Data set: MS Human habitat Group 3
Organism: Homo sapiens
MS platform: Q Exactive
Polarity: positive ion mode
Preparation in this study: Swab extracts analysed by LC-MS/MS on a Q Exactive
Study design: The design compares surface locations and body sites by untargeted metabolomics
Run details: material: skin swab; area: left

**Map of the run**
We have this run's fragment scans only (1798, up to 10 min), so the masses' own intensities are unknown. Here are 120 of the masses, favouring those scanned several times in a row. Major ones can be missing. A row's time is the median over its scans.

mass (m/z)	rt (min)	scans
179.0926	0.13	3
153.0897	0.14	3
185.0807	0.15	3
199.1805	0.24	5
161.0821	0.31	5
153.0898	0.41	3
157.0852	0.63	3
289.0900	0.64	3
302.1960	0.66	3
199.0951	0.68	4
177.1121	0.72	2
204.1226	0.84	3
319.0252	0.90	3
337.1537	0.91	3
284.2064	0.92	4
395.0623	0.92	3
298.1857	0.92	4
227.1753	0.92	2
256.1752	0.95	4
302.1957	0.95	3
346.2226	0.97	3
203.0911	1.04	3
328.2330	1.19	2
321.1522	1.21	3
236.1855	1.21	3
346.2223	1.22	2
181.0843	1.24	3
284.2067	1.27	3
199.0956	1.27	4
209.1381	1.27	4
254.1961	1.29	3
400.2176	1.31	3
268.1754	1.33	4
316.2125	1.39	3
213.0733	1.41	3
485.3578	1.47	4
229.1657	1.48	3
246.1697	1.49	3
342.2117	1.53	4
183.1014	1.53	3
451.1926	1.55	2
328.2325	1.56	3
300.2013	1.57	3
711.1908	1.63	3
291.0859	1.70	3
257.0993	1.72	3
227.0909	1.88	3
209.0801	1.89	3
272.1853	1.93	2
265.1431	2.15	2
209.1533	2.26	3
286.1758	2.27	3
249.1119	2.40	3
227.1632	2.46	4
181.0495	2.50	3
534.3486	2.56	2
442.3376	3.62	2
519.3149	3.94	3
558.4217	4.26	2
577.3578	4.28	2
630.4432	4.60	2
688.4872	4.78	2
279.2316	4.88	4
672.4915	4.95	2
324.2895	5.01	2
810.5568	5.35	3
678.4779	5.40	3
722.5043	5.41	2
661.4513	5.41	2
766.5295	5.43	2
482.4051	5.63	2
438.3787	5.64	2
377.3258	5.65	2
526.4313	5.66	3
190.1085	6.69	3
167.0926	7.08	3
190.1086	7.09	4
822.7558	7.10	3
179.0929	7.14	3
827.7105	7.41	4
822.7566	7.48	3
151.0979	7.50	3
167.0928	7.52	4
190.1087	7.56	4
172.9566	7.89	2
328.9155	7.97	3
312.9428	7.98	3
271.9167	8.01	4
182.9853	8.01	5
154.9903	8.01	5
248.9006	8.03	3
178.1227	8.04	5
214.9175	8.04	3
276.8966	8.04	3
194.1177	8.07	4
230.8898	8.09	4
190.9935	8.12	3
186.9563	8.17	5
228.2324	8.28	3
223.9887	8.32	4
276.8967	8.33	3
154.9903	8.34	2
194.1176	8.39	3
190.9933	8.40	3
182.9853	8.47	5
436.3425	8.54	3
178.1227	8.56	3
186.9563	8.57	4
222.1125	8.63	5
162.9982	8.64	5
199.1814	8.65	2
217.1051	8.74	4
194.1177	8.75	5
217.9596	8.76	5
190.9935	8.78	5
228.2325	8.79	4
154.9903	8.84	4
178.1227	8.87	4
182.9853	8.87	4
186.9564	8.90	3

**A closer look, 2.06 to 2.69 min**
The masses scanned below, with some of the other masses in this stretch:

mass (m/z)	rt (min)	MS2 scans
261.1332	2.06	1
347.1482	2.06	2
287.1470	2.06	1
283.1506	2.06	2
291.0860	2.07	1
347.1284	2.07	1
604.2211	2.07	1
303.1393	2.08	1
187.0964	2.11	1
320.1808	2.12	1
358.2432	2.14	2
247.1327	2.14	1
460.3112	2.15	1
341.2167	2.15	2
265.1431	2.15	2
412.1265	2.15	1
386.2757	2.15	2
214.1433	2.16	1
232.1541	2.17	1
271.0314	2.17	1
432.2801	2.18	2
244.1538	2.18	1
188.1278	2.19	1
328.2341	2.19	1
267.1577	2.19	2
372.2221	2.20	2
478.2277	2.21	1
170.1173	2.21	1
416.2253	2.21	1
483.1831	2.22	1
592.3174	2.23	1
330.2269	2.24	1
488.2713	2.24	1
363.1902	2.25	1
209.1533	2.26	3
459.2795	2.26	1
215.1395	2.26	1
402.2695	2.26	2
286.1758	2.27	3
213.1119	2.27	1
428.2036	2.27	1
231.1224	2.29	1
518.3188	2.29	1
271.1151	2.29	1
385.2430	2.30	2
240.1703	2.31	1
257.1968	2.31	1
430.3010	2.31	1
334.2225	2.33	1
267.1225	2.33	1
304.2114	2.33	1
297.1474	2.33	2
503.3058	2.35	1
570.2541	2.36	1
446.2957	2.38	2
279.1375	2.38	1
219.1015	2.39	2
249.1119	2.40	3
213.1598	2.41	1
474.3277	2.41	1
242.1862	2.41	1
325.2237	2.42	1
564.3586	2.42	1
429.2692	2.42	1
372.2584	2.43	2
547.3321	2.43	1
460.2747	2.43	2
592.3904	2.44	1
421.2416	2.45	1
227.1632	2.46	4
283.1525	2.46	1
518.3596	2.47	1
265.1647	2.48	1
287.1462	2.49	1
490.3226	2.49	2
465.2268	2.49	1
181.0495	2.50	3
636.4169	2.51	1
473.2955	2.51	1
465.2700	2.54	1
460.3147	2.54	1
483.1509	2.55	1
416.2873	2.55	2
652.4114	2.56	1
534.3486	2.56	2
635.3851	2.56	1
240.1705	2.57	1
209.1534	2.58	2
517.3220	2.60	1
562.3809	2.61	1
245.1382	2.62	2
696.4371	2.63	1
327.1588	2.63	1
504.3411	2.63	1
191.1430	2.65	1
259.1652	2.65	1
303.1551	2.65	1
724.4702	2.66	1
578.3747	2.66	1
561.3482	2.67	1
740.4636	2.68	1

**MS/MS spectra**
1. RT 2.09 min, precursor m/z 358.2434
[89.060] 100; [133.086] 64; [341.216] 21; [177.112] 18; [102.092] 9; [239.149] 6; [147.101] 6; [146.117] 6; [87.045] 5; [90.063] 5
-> C15H36NO8+; most likely C15H32O8 as [M+NH4]+. No structure assigned. Confidence 0.98. Class: Organooxygen compounds.
Peak formulas, by exact mass: 239.149: C10H23O6+ | 147.101: C7H15O3+ | 89.060: C4H9O2+ | 87.045: C4H7O2+

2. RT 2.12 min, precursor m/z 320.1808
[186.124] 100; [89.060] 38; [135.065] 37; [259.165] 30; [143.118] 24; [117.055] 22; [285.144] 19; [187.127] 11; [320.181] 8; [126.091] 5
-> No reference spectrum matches. Formula candidates: C13H26N3O6+, score 0.85. Top candidate: [M+H]+ of C13H25N3O6. Under C13H26N3O6+: fragment formulas: 285.144 C13H21N2O5+, 259.165 C12H23N2O4+, 186.124 C8H16N3O2+, 143.118 C7H15N2O+, 135.065 C5H11O4+, 126.091 C7H12NO+, 117.055 C5H9O3+, 89.060 C4H9O2+. Precursor loses H2O + NH3 to 285.144.

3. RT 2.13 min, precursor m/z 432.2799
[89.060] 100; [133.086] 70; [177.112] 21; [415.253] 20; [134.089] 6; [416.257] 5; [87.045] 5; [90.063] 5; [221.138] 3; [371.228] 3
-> [M+NH4]+ of C18H38O10, probably Nonaethylene glycol, OCCOCCOCCOCCOCCOCCOCCOCCOCCO. Confidence 0.88.
Peak formulas, by exact mass: 415.253: C18H39O10+ | 89.060: C4H9O2+ (piece *CCOCCO) | 87.045: C4H7O2+
Ranked candidates for C18H38O10 [M+NH4]+: Nonaethylene glycol, OCCOCCOCCOCCOCCOCCOCCOCCOCCO (0.88) | something else (0.12)

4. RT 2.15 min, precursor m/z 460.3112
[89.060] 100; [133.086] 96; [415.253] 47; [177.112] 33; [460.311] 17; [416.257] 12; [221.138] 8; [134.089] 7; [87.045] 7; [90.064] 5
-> [M+NH4]+ of C20H42O10; best candidate, uncertain: PEG-10EO, CCOCCOCCOCCOCCOCCOCCOCCOCCOCCO. Confidence 0.55.
Peak formulas, by exact mass: 460.311: C20H46NO10+ (precursor) | 415.253: C18H39O10+ | 221.138: C10H21O5+ | 89.060: C4H9O2+ | 87.045: C4H7O2+
Ranked candidates for C20H42O10 [M+NH4]+: PEG-10EO, CCOCCOCCOCCOCCOCCOCCOCCOCCOCCO (0.55) | something else (0.45)

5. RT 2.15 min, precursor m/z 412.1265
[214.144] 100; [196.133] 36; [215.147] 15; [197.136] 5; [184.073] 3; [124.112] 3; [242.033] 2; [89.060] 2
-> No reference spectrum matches. Formula candidates: C15H26NO10S+, score 0.46.

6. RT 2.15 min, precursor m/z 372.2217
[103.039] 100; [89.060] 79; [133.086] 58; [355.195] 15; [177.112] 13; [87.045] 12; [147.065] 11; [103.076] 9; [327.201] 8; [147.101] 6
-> C15H34NO9+; most likely C15H30O9 as [M+NH4]+. No structure assigned. Confidence 0.86. Class: Carboxylic acids and derivatives.
Peak formulas, by exact mass: 327.201: C14H31O8+ | 147.101: C7H15O3+ | 147.065: C6H11O4+ | 103.076: C5H11O2+ | 103.039: C4H7O3+ | 89.060: C4H9O2+ | 87.045: C4H7O2+
Ranked candidates for C15H30O9 [M+NH4]+: O=C(O)CCOCCOCCOCCOCCOCCOCCO (0.14) | COC(=O)COCCOCCOCCOCCOCCOCCO (0.08) | O=COCCOCCOCCOCCOCCOCCOCCO (in silico) (0.05) | something else (0.73)

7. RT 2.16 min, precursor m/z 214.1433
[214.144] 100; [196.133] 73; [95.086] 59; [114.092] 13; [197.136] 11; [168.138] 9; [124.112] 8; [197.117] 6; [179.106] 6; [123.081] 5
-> Ion formula C11H20NO3+; adduct and structure open. Confidence 1.00.
Peak formulas, by exact mass: 214.144: C11H20NO3+ (precursor) | 197.117: C11H17O3+ | 196.133: C11H18NO2+ | 179.106: C11H15O2+ | 168.138: C10H18NO+ | 124.112: C8H14N+ | 123.081: C8H11O+ | 114.092: C6H12NO+ | 95.086: C7H11+

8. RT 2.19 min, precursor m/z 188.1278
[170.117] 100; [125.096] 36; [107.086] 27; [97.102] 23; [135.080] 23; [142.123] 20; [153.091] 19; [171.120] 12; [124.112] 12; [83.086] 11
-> [M+H]+ of C9H17NO3; best candidate, uncertain: 9-amino-9-oxononanoic acid, NC(=O)CCCCCCCC(=O)O. Confidence 0.53. Class: Fatty Acyls.
Peak formulas, by exact mass: 170.117: C9H16NO2+ | 153.091: C9H13O2+ | 142.123: C8H16NO+ | 135.080: C9H11O+ | 125.096: C8H13O+ | 124.112: C8H14N+ | 107.086: C8H11+ | 97.102: C7H13+ | 83.086: C6H11+
Ranked candidates for C9H17NO3 [M+H]+: 9-amino-9-oxononanoic acid, NC(=O)CCCCCCCC(=O)O (0.53) | 8-amino-7-oxononanoic acid, CC(N)C(=O)CCCCCC(=O)O (0.07) | 8-amino-2-methyl-8-oxooctanoic acid, CC(CCCCCC(N)=O)C(=O)O (0.05) | something else (0.35)

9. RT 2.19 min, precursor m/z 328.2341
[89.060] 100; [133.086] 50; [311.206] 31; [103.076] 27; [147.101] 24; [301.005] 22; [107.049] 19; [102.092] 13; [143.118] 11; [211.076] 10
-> C14H34NO7+; most likely C14H30O7 as [M+NH4]+. No structure assigned. Confidence 0.94.
Peak formulas, by exact mass: 311.206: C14H31O7+ | 147.101: C7H15O3+ | 107.049: C7H7O+ | 103.076: C5H11O2+ | 89.060: C4H9O2+
Ranked candidates for C14H30O7 [M+NH4]+: OCCCOCCOCCOCCOCCOCCCO (0.10) | OCCCOCCCOCCOCCOCCOCCO (in silico) (0.05) | CC(O)COC(C)COCCOCCOCCOCCO (in silico) (0.04) | something else (0.81)

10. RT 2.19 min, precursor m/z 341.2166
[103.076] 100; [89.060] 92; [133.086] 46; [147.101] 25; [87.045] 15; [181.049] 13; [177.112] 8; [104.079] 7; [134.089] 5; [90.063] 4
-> Comes out with scan 1, and the two masses fit one molecule, C15H32O8, as [M+NH4]+ there and [M+H]+ here. [M+H]+ of C15H32O8; best candidate, uncertain: COCCOCCOCCOCCOCCOCCOCCO. Confidence 0.70. Class: Organooxygen compounds.
Peak formulas, by exact mass: 147.101: C7H15O3+ | 103.076: C5H11O2+ | 89.060: C4H9O2+ | 87.045: C4H7O2+
Ranked candidates for C15H32O8 [M+H]+: COCCOCCOCCOCCOCCOCCOCCO (0.70) | something else (0.30)

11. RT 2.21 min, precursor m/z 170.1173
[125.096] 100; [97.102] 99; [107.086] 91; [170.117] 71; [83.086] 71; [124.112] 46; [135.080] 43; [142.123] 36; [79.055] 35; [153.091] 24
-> Appears at about the same time as scan 8, and together they fit one molecule, C9H17NO3, as [M+H]+ there and [M+H-H2O]+ here. So this ion is probably C9H16NO2+.
Peak formulas, by exact mass: 170.117: C9H16NO2+ (precursor) | 153.091: C9H13O2+ | 142.123: C8H16NO+ | 135.080: C9H11O+ | 125.096: C8H13O+ | 124.112: C8H14N+ | 107.086: C8H11+ | 97.102: C7H13+ | 83.086: C6H11+ | 79.055: C6H7+

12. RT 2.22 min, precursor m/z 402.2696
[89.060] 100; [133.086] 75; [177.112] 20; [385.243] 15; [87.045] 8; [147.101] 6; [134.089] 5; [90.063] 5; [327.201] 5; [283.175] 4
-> C17H40NO9+; most likely C17H36O9 as [M+NH4]+. No structure assigned. Confidence 0.96. Class: Organooxygen compounds.
Peak formulas, by exact mass: 385.243: C17H37O9+ | 327.201: C14H31O8+ | 283.175: C12H27O7+ | 147.101: C7H15O3+ | 89.060: C4H9O2+ | 87.045: C4H7O2+
Ranked candidates for C17H36O9 [M+NH4]+: COCCOCCOCCOCCOCCOCCOCCOCCO (0.23) | OCCOCCOCCOCCCOCCOCCOCCOCCO (in silico) (0.06) | OCCOCCOCCCOCCOCCOCCOCCOCCO (in silico) (0.03) | something else (0.68)

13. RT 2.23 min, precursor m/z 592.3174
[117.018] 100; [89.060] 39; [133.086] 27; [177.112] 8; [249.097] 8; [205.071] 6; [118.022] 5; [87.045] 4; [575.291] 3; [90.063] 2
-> C24H50NO15+; most likely C24H46O15 as [M+NH4]+. No structure assigned. Confidence 0.98. Class: Carboxylic acids and derivatives.
Peak formulas, by exact mass: 249.097: C10H17O7+ | 205.071: C8H13O6+ | 117.018: C4H5O4+ | 89.060: C4H9O2+
Ranked candidates for C24H46O15 [M+NH4]+: O=C(O)C(=O)OCCOCCOCCOCCOCCOCCOCCOCCOCCOCCOCCO (in silico) (0.19) | OCCOCCOCCOCCOCCOCCOCCOCCOCCOCCOCCOC12OC1(O)O2 (0.04) | something else (0.77)

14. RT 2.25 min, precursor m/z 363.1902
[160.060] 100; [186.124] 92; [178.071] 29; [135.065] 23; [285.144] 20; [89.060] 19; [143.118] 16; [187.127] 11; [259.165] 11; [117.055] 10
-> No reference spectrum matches. Formula: undetermined. Precursor loses C6H6 to 285.144. Low-mass fragments fit 117.055 C5H9O3+, 89.060 C4H9O2+.

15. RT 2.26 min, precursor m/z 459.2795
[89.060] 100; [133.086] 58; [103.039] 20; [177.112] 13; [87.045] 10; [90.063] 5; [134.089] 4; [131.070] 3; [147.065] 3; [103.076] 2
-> Ion formula C20H43O11+; adduct and structure open. Confidence 0.99. Class: Organooxygen compounds.
Peak formulas, by exact mass: 103.039: C4H7O3+ | 89.060: C4H9O2+ | 87.045: C4H7O2+

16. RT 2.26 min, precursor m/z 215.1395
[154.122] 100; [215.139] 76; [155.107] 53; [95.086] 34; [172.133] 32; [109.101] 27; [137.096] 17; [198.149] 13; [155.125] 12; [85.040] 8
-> C10H19N2O3+; most likely C10H18N2O3 as [M+H]+. No structure assigned. Confidence 0.93.
Peak formulas, by exact mass: 215.139: C10H19N2O3+ (precursor) | 172.133: C9H18NO2+ | 155.107: C9H15O2+ | 154.122: C9H16NO+ | 137.096: C9H13O+ | 109.101: C8H13+ | 95.086: C7H11+ | 85.040: C3H5N2O+
Ranked candidates for C10H18N2O3 [M+H]+: Dethiobiotin, CC1NC(=O)NC1CCCCCC(=O)O (0.38) | 2-[1-[(carbamoylamino)methyl]cyclohexyl]acetic acid, NC(=O)NCC1(CC(=O)O)CCCCC1 (0.04) | something else (0.58)

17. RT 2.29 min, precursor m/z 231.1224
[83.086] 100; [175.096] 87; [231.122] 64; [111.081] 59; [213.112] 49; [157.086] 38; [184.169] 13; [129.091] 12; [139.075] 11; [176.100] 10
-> C11H19O5+; most likely C11H18O5 as [M+H]+. No structure assigned. Confidence 0.80.
Peak formulas, by exact mass: 231.122: C11H19O5+ (precursor) | 213.112: C11H17O4+ | 175.096: C8H15O4+ | 157.086: C8H13O3+ | 139.075: C8H11O2+ | 129.091: C7H13O2+ | 111.081: C7H11O+ | 83.086: C6H11+
Ranked candidates for C11H18O5 [M+H]+: 8-(oxiran-2-ylmethoxy)-8-oxooctanoic acid, O=C(O)CCCCCCC(=O)OCC1CO1 (0.23) | something else (0.77)

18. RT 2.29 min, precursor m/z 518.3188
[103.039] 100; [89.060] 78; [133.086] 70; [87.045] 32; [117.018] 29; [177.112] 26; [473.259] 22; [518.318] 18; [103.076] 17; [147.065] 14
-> C22H48NO12+; most likely C22H44O12 as [M+NH4]+. No structure assigned. Confidence 0.92.
Peak formulas, by exact mass: 518.318: C22H48NO12+ (precursor) | 473.259: C20H41O12+ | 147.065: C6H11O4+ | 117.018: C4H5O4+ | 103.076: C5H11O2+ | 103.039: C4H7O3+ | 89.060: C4H9O2+ | 87.045: C4H7O2+
Ranked candidates for C22H44O12 [M+NH4]+: CCOC(=O)COCCOCCOCCOCCOCCOCCOCCOCCOCCO (in silico) (0.20) | COC(=O)CCOCCOCCOCCOCCOCCOCCOCCOCCOCCO (0.03) | something else (0.77)

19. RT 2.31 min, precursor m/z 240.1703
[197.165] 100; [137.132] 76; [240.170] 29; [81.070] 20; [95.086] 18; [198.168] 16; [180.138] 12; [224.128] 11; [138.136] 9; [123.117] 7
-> C12H22N3O2+; most likely C12H21N3O2 as [M+H]+. No structure assigned. Confidence 0.96.
Peak formulas, by exact mass: 240.170: C12H22N3O2+ (precursor) | 197.165: C11H21N2O+ | 180.138: C11H18NO+ | 137.132: C10H17+ | 123.117: C9H15+ | 95.086: C7H11+ | 81.070: C6H9+
Ranked candidates: (5-isocyanato-1,3,3-trimethylcyclohexyl)methylurea, CC1(C)CC(N=C=O)CC(C)(CNC(N)=O)C1 as [M+H]+ (0.18) | [3-(isocyanatomethyl)-3,5,5-trimethylcyclohexyl]urea, CC1(C)CC(NC(N)=O)CC(C)(CN=C=O)C1 as [M+H]+ (0.05) | Isophorone diisocyanate, CC1(C)CC(N=C=O)CC(C)(CN=C=O)C1 as [M+NH4]+ (0.04) | something else (0.73)

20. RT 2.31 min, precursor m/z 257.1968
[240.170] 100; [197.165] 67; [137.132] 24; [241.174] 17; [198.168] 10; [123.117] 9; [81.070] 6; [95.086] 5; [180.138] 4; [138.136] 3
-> [M+H]+ of C12H24N4O2; best candidate, uncertain: [3-[(carbamoylamino)methyl]-3,5,5-trimethylcyclohexyl]urea, CC1(C)CC(NC(N)=O)CC(C)(CNC(N)=O)C1. Confidence 0.67.
Peak formulas, by exact mass: 240.170: C12H22N3O2+ | 197.165: C11H21N2O+ | 180.138: C11H18NO+ | 137.132: C10H17+ | 123.117: C9H15+ | 95.086: C7H11+ | 81.070: C6H9+
Ranked candidates for C12H24N4O2 [M+H]+: [3-[(carbamoylamino)methyl]-3,5,5-trimethylcyclohexyl]urea, CC1(C)CC(NC(N)=O)CC(C)(CNC(N)=O)C1 (0.67) | something else (0.33)

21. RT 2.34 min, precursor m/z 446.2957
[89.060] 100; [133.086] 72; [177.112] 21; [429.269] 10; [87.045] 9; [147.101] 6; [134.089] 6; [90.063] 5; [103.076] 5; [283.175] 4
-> C19H44NO10+; most likely C19H40O10 as [M+NH4]+. No structure assigned. Confidence 0.99.
Peak formulas, by exact mass: 429.269: C19H41O10+ | 147.101: C7H15O3+ | 103.076: C5H11O2+ | 89.060: C4H9O2+ | 87.045: C4H7O2+
Ranked candidates for C19H40O10 [M+NH4]+: CC(O)COCCOCCOCCOCCOCCOCCOCCOCCO (0.27) | CC(CO)OCCOCCOCCOCCOCCOCCOCCOCCO (in silico) (0.09) | nonaethylene glycol monomethyl ether, COCCOCCOCCOCCOCCOCCOCCOCCOCCO (0.07) | OCCCOCCOCCOCCOCCOCCOCCOCCOCCO (in silico) (0.04) | something else (0.53)

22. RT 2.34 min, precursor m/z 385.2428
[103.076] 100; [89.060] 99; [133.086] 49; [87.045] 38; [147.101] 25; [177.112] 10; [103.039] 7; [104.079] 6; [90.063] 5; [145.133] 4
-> Elutes with scan 12, and together they fit one molecule, C17H36O9, as [M+NH4]+ there and [M+H]+ here. That would make the ion C17H37O9+.
Peak formulas, by exact mass: 147.101: C7H15O3+ | 103.076: C5H11O2+ | 103.039: C4H7O3+ | 89.060: C4H9O2+ | 87.045: C4H7O2+

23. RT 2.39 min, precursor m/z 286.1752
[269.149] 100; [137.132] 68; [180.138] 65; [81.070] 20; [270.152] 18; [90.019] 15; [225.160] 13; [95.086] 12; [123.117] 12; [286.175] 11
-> Best ion formula, uncertain: C13H24N3O4+. Confidence 0.65.
Peak formulas, by exact mass: 286.175: C13H24N3O4+ (precursor) | 269.149: C13H21N2O4+ | 225.160: C12H21N2O2+ | 180.138: C11H18NO+ | 137.132: C10H17+ | 123.117: C9H15+ | 95.086: C7H11+ | 90.019: C2H4NO3+ | 81.070: C6H9+

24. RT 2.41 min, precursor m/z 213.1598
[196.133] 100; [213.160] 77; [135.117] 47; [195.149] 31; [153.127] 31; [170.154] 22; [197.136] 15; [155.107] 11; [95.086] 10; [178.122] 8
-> Ion formula C11H21N2O2+; adduct and structure open. Confidence 0.93.
Peak formulas, by exact mass: 213.160: C11H21N2O2+ (precursor) | 196.133: C11H18NO2+ | 195.149: C11H19N2O+ | 178.122: C11H16NO+ | 170.154: C10H20NO+ | 155.107: C9H15O2+ | 153.127: C10H17O+ | 135.117: C10H15+ | 95.086: C7H11+

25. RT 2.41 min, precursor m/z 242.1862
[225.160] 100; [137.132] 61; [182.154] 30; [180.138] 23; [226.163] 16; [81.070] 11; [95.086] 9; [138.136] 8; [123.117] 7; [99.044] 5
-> C12H24N3O2+; most likely C12H20N2O2 as [M+NH4]+. No structure assigned. Confidence 0.88.
Peak formulas, by exact mass: 225.160: C12H21N2O2+ | 182.154: C11H20NO+ | 180.138: C11H18NO+ | 137.132: C10H17+ | 123.117: C9H15+ | 99.044: C5H7O2+ | 95.086: C7H11+ | 81.070: C6H9+
Ranked candidates: N-[(5-isocyanato-1,3,3-trimethylcyclohexyl)methyl]formamide, CC1(C)CC(N=C=O)CC(C)(CNC=O)C1 as [M+NH4]+ (0.46) | CC1(C)CC(NC=O)CC(C)(CNC(N)=O)C1 as [M+H]+ (0.05) | something else (0.49)

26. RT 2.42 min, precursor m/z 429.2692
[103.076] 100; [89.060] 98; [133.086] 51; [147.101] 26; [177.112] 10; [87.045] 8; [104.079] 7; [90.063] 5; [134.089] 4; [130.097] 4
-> Appears at about the same time as scan 21, and together they fit one molecule, C19H40O10, as [M+NH4]+ there and [M+H]+ here. [M+H]+ of C19H40O10, probably nonaethylene glycol monomethyl ether, COCCOCCOCCOCCOCCOCCOCCOCCOCCO. Confidence 0.76. Class: Organooxygen compounds.
Peak formulas, by exact mass: 147.101: C7H15O3+ (piece *CCOCCOCCOC) | 103.076: C5H11O2+ (piece *CCOCCOC) | 89.060: C4H9O2+ | 87.045: C4H7O2+
Ranked candidates for C19H40O10 [M+H]+: nonaethylene glycol monomethyl ether, COCCOCCOCCOCCOCCOCCOCCOCCOCCO (0.76) | something else (0.24)

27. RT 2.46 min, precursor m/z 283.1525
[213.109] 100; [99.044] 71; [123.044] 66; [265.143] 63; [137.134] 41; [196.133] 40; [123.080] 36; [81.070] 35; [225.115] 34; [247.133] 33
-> Best ion formula, uncertain: C15H23O5+. This scan alone may not settle the call. Confidence 0.67.
Peak formulas, by exact mass: 247.133: C15H19O3+ | 123.080: C8H11O+ | 123.044: C7H7O2+ | 99.044: C5H7O2+ | 81.070: C6H9+

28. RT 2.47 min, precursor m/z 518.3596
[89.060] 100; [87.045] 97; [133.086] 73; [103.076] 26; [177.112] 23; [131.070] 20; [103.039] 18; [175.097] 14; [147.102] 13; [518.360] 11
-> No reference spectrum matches. Formula candidates: C27H53NO6P+, score 0.54. Top candidate: [M+H]+ of C27H52NO6P. Under C27H53NO6P+: fragment formulas: 147.102 C7H15O3+, 131.070 C6H11O3+, 103.076 C5H11O2+, 103.039 C4H7O3+, 87.045 C4H7O2+.

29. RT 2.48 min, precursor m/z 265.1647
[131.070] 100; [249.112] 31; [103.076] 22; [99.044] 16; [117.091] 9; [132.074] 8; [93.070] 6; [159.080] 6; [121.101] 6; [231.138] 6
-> Best ion formula, uncertain: C12H25O6+. Confidence 0.61.
Peak formulas, by exact mass: 131.070: C6H11O3+ | 121.101: C9H13+ | 117.091: C6H13O2+ | 103.076: C5H11O2+ | 99.044: C5H7O2+ | 93.070: C7H9+
Ranked candidates for C12H24O6 [M+H]+: CC(O)COC(C)COC(C)COC(C)C(=O)O (in silico) (0.09) | 2-[2-(2-hydroxypropoxy)propoxy]propyl 2-hydroxypropanoate, CC(O)COC(C)COC(C)COC(=O)C(C)O (0.07) | 18-Crown-6, C1COCCOCCOCCOCCOCCO1 (0.03) | something else (0.81)

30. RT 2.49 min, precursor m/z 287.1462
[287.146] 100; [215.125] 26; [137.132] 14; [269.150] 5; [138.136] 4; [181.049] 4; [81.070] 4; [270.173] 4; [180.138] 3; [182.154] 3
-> C12H24NaO6+; most likely C12H24O6 as [M+Na]+. No structure assigned. Confidence 0.93.
Peak formulas, by exact mass: 287.146: C12H24NaO6+ (precursor) | 215.125: C9H20NaO4+ | 137.132: C10H17+ | 81.070: C6H9+

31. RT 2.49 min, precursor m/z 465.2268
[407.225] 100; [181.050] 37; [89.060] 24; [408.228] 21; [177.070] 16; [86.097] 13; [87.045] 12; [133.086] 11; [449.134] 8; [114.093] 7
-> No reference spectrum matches. Formula: undetermined. Low-mass fragments fit 89.060 C4H9O2+, 87.045 C4H7O2+, 86.097 C5H12N+.

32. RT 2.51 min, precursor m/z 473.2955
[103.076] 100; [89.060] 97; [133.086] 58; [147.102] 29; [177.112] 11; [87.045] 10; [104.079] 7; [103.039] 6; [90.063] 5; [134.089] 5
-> [M+H]+ of C21H44O11; best candidate, uncertain: COCCOCCOCCOCCOCCOCCOCCOCCOCCOCCO. Confidence 0.61. Class: Organooxygen compounds.
Peak formulas, by exact mass: 147.102: C7H15O3+ | 103.076: C5H11O2+ | 103.039: C4H7O3+ | 89.060: C4H9O2+ | 87.045: C4H7O2+
Ranked candidates for C21H44O11 [M+H]+: COCCOCCOCCOCCOCCOCCOCCOCCOCCOCCO (0.61) | something else (0.39)

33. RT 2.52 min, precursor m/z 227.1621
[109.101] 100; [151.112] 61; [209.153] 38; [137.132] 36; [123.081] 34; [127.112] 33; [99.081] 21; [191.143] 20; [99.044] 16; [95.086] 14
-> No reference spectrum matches. Formula candidates: C11H24NaO3+, score 0.11. Precursor loses H2O to 209.153.

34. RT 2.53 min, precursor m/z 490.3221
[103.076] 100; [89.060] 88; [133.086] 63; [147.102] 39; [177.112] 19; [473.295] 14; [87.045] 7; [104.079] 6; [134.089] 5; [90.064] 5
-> Appears at about the same time as scan 32, and the two masses fit one molecule, C21H44O11, as [M+H]+ there and [M+NH4]+ here. [M+NH4]+ of C21H44O11, probably COCCOCCOCCOCCOCCOCCOCCOCCOCCOCCO. Confidence 0.75. Class: Organooxygen compounds.
Peak formulas, by exact mass: 473.295: C21H45O11+ | 147.102: C7H15O3+ (piece *CCOCCOCCOC) | 103.076: C5H11O2+ (piece *CCOCCOC) | 89.060: C4H9O2+ | 87.045: C4H7O2+
Ranked candidates for C21H44O11 [M+NH4]+: COCCOCCOCCOCCOCCOCCOCCOCCOCCOCCO (0.75) | something else (0.25)

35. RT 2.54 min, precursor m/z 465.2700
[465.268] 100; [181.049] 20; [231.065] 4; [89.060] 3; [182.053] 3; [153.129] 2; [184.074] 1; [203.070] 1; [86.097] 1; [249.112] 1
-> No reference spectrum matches. Formula: undetermined. Low-mass fragments fit 89.060 C4H9O2+, 86.097 C5H12N+.

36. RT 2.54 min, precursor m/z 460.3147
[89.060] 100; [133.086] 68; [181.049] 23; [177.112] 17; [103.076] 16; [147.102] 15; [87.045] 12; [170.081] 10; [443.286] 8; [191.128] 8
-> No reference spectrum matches. Formula: undetermined. Low-mass fragments fit 147.102 C7H15O3+, 103.076 C5H11O2+, 89.060 C4H9O2+, 87.045 C4H7O2+.

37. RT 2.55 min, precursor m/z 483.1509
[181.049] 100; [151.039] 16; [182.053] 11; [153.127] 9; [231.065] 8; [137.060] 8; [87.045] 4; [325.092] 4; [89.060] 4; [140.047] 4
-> C22H27O12+; most likely C22H26O12 as [M+H]+. No structure assigned. Confidence 1.00. Class: Tannins.
Peak formulas, by exact mass: 231.065: C13H11O4+ | 181.049: C9H9O4+ | 153.127: C10H17O+ | 151.039: C8H7O3+ | 137.060: C8H9O2+ | 87.045: C4H7O2+
Ranked candidates for C22H26O12 [M+H]+: COc1cc(OC2OC(COC(=O)c3cc(OC)c(O)c(OC)c3)C(O)C(O)C2O)ccc1O (0.13) | 4-Hydroxy-2-methoxyphenol 1-O-(6-O-syringoyl)glucoside, COc1cc(O)ccc1OC1OC(COC(=O)c2cc(OC)c(O)c(OC)c2)C(O)C(O)C1O (0.07) | something else (0.80)

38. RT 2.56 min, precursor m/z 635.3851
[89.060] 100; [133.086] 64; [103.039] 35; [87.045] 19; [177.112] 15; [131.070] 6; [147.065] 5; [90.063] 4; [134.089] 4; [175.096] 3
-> [M+H]+ of C28H58O15, probably HO-PEG14-OH, OCCOCCOCCOCCOCCOCCOCCOCCOCCOCCOCCOCCOCCOCCO. Confidence 0.81. Class: Organooxygen compounds.
Peak formulas, by exact mass: 147.065: C6H11O4+ | 131.070: C6H11O3+ | 103.039: C4H7O3+ | 89.060: C4H9O2+ (piece *CCOCCO) | 87.045: C4H7O2+
Ranked candidates for C28H58O15 [M+H]+: HO-PEG14-OH, OCCOCCOCCOCCOCCOCCOCCOCCOCCOCCOCCOCCOCCOCCO (0.81) | something else (0.19)

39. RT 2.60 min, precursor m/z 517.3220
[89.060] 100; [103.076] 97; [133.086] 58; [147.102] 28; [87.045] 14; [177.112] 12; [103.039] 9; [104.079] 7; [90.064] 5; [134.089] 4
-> [M+H]+ of C23H48O12; best candidate, uncertain: COCCOCCOCCOCCOCCOCCOCCOCCOCCOCCOCCO. Confidence 0.70. Class: Organooxygen compounds.
Peak formulas, by exact mass: 147.102: C7H15O3+ | 103.076: C5H11O2+ | 103.039: C4H7O3+ | 89.060: C4H9O2+ | 87.045: C4H7O2+
Ranked candidates for C23H48O12 [M+H]+: COCCOCCOCCOCCOCCOCCOCCOCCOCCOCCOCCO (0.70) | something else (0.30)

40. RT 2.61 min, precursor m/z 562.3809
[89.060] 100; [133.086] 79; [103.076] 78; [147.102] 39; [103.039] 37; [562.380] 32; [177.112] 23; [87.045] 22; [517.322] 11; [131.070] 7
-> Best ion formula, uncertain: C25H56NO12+. Confidence 0.70.
Peak formulas, by exact mass: 562.380: C25H56NO12+ (precursor) | 517.322: C23H49O12+ | 147.102: C7H15O3+ | 131.070: C6H11O3+ | 103.076: C5H11O2+ | 103.039: C4H7O3+ | 89.060: C4H9O2+ | 87.045: C4H7O2+

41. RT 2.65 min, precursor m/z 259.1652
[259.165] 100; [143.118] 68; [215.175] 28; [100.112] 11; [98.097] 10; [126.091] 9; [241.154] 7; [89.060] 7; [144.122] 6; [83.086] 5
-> Ion formula C12H23N2O4+; adduct and structure open. Confidence 0.98.
Peak formulas, by exact mass: 259.165: C12H23N2O4+ (precursor) | 241.154: C12H21N2O3+ | 215.175: C11H23N2O2+ | 143.118: C7H15N2O+ | 126.091: C7H12NO+ | 100.112: C6H14N+ | 98.097: C6H12N+ | 89.060: C4H9O2+ | 83.086: C6H11+

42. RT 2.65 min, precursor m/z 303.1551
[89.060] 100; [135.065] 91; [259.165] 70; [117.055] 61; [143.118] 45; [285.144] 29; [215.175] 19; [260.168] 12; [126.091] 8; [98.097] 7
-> Ion formula C13H23N2O6+; adduct and structure open. Confidence 0.94.
Peak formulas, by exact mass: 285.144: C13H21N2O5+ | 259.165: C12H23N2O4+ | 215.175: C11H23N2O2+ | 143.118: C7H15N2O+ | 135.065: C5H11O4+ | 126.091: C7H12NO+ | 117.055: C5H9O3+ | 98.097: C6H12N+ | 89.060: C4H9O2+

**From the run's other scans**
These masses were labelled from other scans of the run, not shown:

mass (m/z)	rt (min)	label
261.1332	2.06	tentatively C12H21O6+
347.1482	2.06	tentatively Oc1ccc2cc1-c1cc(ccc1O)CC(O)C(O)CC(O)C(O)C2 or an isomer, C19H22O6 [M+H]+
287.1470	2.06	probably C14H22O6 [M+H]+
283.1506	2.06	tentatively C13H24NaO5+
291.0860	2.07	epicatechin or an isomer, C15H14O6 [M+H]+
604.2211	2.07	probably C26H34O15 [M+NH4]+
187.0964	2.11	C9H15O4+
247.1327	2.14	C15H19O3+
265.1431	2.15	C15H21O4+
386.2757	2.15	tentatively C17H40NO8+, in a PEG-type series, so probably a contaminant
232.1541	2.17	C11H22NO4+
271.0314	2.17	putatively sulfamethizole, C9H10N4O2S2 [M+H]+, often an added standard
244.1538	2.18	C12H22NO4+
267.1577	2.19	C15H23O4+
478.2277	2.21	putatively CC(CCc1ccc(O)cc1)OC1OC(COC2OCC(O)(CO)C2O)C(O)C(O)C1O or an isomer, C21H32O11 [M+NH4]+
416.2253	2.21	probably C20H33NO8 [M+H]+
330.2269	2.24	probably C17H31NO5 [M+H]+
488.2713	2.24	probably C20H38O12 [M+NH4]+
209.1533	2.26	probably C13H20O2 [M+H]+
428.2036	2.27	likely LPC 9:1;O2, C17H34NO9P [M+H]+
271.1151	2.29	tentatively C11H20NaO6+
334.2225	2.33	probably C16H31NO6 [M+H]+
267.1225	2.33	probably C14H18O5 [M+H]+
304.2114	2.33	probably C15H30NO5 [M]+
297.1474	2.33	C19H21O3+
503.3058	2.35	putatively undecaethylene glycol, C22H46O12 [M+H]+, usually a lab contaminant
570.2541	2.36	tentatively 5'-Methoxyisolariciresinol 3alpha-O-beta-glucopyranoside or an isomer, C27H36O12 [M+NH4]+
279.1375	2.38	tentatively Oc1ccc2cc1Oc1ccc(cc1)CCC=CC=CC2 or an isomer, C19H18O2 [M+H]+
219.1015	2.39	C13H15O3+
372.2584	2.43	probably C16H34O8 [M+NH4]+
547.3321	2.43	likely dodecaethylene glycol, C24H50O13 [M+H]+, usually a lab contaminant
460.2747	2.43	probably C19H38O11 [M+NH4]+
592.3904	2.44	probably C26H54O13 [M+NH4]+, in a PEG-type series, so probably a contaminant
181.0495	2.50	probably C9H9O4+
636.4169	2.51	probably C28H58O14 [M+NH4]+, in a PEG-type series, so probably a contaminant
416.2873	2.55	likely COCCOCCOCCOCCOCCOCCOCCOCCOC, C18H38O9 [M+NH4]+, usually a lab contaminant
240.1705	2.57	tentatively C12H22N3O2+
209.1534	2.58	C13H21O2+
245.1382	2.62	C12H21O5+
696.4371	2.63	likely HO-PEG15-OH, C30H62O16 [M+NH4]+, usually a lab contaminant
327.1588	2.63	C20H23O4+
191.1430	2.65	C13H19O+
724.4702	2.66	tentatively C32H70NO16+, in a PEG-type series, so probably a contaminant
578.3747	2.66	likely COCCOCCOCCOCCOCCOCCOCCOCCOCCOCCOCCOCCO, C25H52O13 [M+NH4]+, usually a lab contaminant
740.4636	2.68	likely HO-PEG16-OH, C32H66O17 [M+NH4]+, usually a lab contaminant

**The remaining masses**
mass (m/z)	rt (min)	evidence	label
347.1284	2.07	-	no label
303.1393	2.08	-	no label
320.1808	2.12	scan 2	no label
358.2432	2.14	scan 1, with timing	probably [M+NH4]+ of the molecule that gives 341.2167 (tentatively COCCOCCOCCOCCOCCOCCOCCO), usually a lab contaminant
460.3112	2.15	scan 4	tentatively PEG-10EO, C20H42O10 [M+NH4]+, usually a lab contaminant
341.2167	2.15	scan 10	tentatively COCCOCCOCCOCCOCCOCCOCCO, C15H32O8 [M+H]+, usually a lab contaminant
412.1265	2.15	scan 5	no label
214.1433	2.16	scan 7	C11H20NO3+
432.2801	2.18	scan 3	likely Nonaethylene glycol, C18H38O10 [M+NH4]+, usually a lab contaminant
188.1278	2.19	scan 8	tentatively 9-amino-9-oxononanoic acid, C9H17NO3 [M+H]+
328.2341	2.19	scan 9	probably C14H30O7 [M+NH4]+
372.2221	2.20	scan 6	probably C15H30O9 [M+NH4]+
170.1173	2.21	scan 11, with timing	probably [M+H-H2O]+ of the molecule that gives 188.1278 (tentatively 9-amino-9-oxononanoic acid)
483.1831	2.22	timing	probably [M+Na]+ of the molecule that gives 478.2277 (C21H32O11)
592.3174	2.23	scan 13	probably C24H46O15 [M+NH4]+
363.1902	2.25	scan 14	no label
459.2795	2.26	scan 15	C20H43O11+, in a PEG-type series, so probably a contaminant
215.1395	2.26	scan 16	probably C10H18N2O3 [M+H]+
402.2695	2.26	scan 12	probably C17H36O9 [M+NH4]+, in a PEG-type series, so probably a contaminant
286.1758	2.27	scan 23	tentatively C13H24N3O4+
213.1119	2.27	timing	probably [M+H-H2O]+ of the molecule that gives 231.1224 (C11H18O5)
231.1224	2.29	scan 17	probably C11H18O5 [M+H]+
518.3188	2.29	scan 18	probably C22H44O12 [M+NH4]+
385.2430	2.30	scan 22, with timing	probably [M+H]+ of the molecule that gives 402.2695 (C17H36O9), in a PEG-type series, so probably a contaminant
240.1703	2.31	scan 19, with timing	probably [M+H-NH3]+ of the molecule that gives 257.1968 (C12H24N4O2)
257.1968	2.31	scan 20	tentatively [3-[(carbamoylamino)methyl]-3,5,5-trimethylcyclohexyl]urea, C12H24N4O2 [M+H]+
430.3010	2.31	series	probably an ethoxylated polymer, one of a series 44.026 Da apart in neutral mass
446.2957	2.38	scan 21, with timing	probably [M+NH4]+ of the molecule that gives 429.2692 (likely nonaethylene glycol monomethyl ether), usually a lab contaminant
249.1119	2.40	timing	probably [M+H-H2O]+ of the molecule that gives 267.1225 (C14H18O5)
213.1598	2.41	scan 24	C11H21N2O2+
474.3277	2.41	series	probably an ethoxylated polymer, one of a series 44.026 Da apart in neutral mass
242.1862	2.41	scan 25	probably C12H20N2O2 [M+NH4]+
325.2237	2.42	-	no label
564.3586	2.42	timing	probably [M+NH4]+ of the molecule that gives 547.3321 (likely dodecaethylene glycol), usually a lab contaminant
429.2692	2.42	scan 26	likely nonaethylene glycol monomethyl ether, C19H40O10 [M+H]+, usually a lab contaminant
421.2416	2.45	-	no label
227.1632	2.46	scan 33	no label
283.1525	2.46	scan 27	tentatively C15H23O5+
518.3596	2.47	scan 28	no label
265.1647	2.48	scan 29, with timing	probably [M+H]+ of the molecule that gives 287.1462 (C12H24O6)
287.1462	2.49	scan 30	probably C12H24O6 [M+Na]+
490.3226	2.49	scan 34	likely COCCOCCOCCOCCOCCOCCOCCOCCOCCOCCO, C21H44O11 [M+NH4]+, usually a lab contaminant
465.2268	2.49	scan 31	no label
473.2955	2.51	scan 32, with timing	probably [M+H]+ of the molecule that gives 490.3226 (likely COCCOCCOCCOCCOCCOCCOCCOCCOCCOCCO), usually a lab contaminant
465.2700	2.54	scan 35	no label
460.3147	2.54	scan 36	no label
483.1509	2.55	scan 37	probably C22H26O12 [M+H]+
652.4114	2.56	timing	probably [M+NH4]+ of the molecule that gives 635.3851 (likely HO-PEG14-OH), usually a lab contaminant
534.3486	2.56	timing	probably [M+NH4]+ of the molecule that gives 517.3220 (tentatively COCCOCCOCCOCCOCCOCCOCCOCCOCCOCCOCCO), usually a lab contaminant
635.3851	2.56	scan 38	likely HO-PEG14-OH, C28H58O15 [M+H]+, usually a lab contaminant
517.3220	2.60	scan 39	tentatively COCCOCCOCCOCCOCCOCCOCCOCCOCCOCCOCCO, C23H48O12 [M+H]+, usually a lab contaminant
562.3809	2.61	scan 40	tentatively C25H56NO12+
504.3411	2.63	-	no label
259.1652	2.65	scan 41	C12H23N2O4+
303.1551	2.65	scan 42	C13H23N2O6+
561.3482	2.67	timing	probably [M+H]+ of the molecule that gives 578.3747 (likely COCCOCCOCCOCCOCCOCCOCCOCCOCCOCCOCCOCCO), usually a lab contaminant

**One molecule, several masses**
- At 2.15 min, 2 masses probably come from one molecule, tentatively COCCOCCOCCOCCOCCOCCOCCO (C15H32O8), usually a lab contaminant: 341.2167 [M+H]+ and 358.2432 [M+NH4]+.
- At 2.19 min, 2 masses probably come from one molecule, tentatively 9-amino-9-oxononanoic acid (C9H17NO3): 188.1278 [M+H]+ and 170.1173 [M+H-H2O]+.
- At 2.21 min, 2 masses probably come from one molecule, putatively CC(CCc1ccc(O)cc1)OC1OC(COC2OCC(O)(CO)C2O)C(O)C(O)C1O or an isomer (C21H32O11): 478.2277 [M+NH4]+ and 483.1831 [M+Na]+.
- At 2.26 min, 2 masses probably come from one molecule, C17H36O9, in a PEG-type series, so probably a contaminant: 402.2695 [M+NH4]+ and 385.2430 [M+H]+.
- At 2.29 min, 2 masses probably come from one molecule, C11H18O5: 231.1224 [M+H]+ and 213.1119 [M+H-H2O]+.
- At 2.31 min, 2 masses probably come from one molecule, tentatively [3-[(carbamoylamino)methyl]-3,5,5-trimethylcyclohexyl]urea (C12H24N4O2): 257.1968 [M+H]+ and 240.1703 [M+H-NH3]+.
- At 2.33 min, 2 masses probably come from one molecule, C14H18O5: 267.1225 [M+H]+ and 249.1119 [M+H-H2O]+.
- At 2.42 min, 2 masses probably come from one molecule, likely nonaethylene glycol monomethyl ether (C19H40O10), usually a lab contaminant: 429.2692 [M+H]+ and 446.2957 [M+NH4]+.
- At 2.43 min, 2 masses probably come from one molecule, likely dodecaethylene glycol (C24H50O13), usually a lab contaminant: 547.3321 [M+H]+ and 564.3586 [M+NH4]+.
- At 2.49 min, 2 masses probably come from one molecule, C12H24O6: 287.1462 [M+Na]+ and 265.1647 [M+H]+.
- At 2.49 min, 2 masses probably come from one molecule, likely COCCOCCOCCOCCOCCOCCOCCOCCOCCOCCO (C21H44O11), usually a lab contaminant: 490.3226 [M+NH4]+ and 473.2955 [M+H]+.
- At 2.56 min, 2 masses probably come from one molecule, likely HO-PEG14-OH (C28H58O15), usually a lab contaminant: 635.3851 [M+H]+ and 652.4114 [M+NH4]+.
- At 2.60 min, 2 masses probably come from one molecule, tentatively COCCOCCOCCOCCOCCOCCOCCOCCOCCOCCOCCO (C23H48O12), usually a lab contaminant: 517.3220 [M+H]+ and 534.3486 [M+NH4]+.
- At 2.66 min, 2 masses probably come from one molecule, likely COCCOCCOCCOCCOCCOCCOCCOCCOCCOCCOCCOCCO (C25H52O13), usually a lab contaminant: 578.3747 [M+NH4]+ and 561.3482 [M+H]+.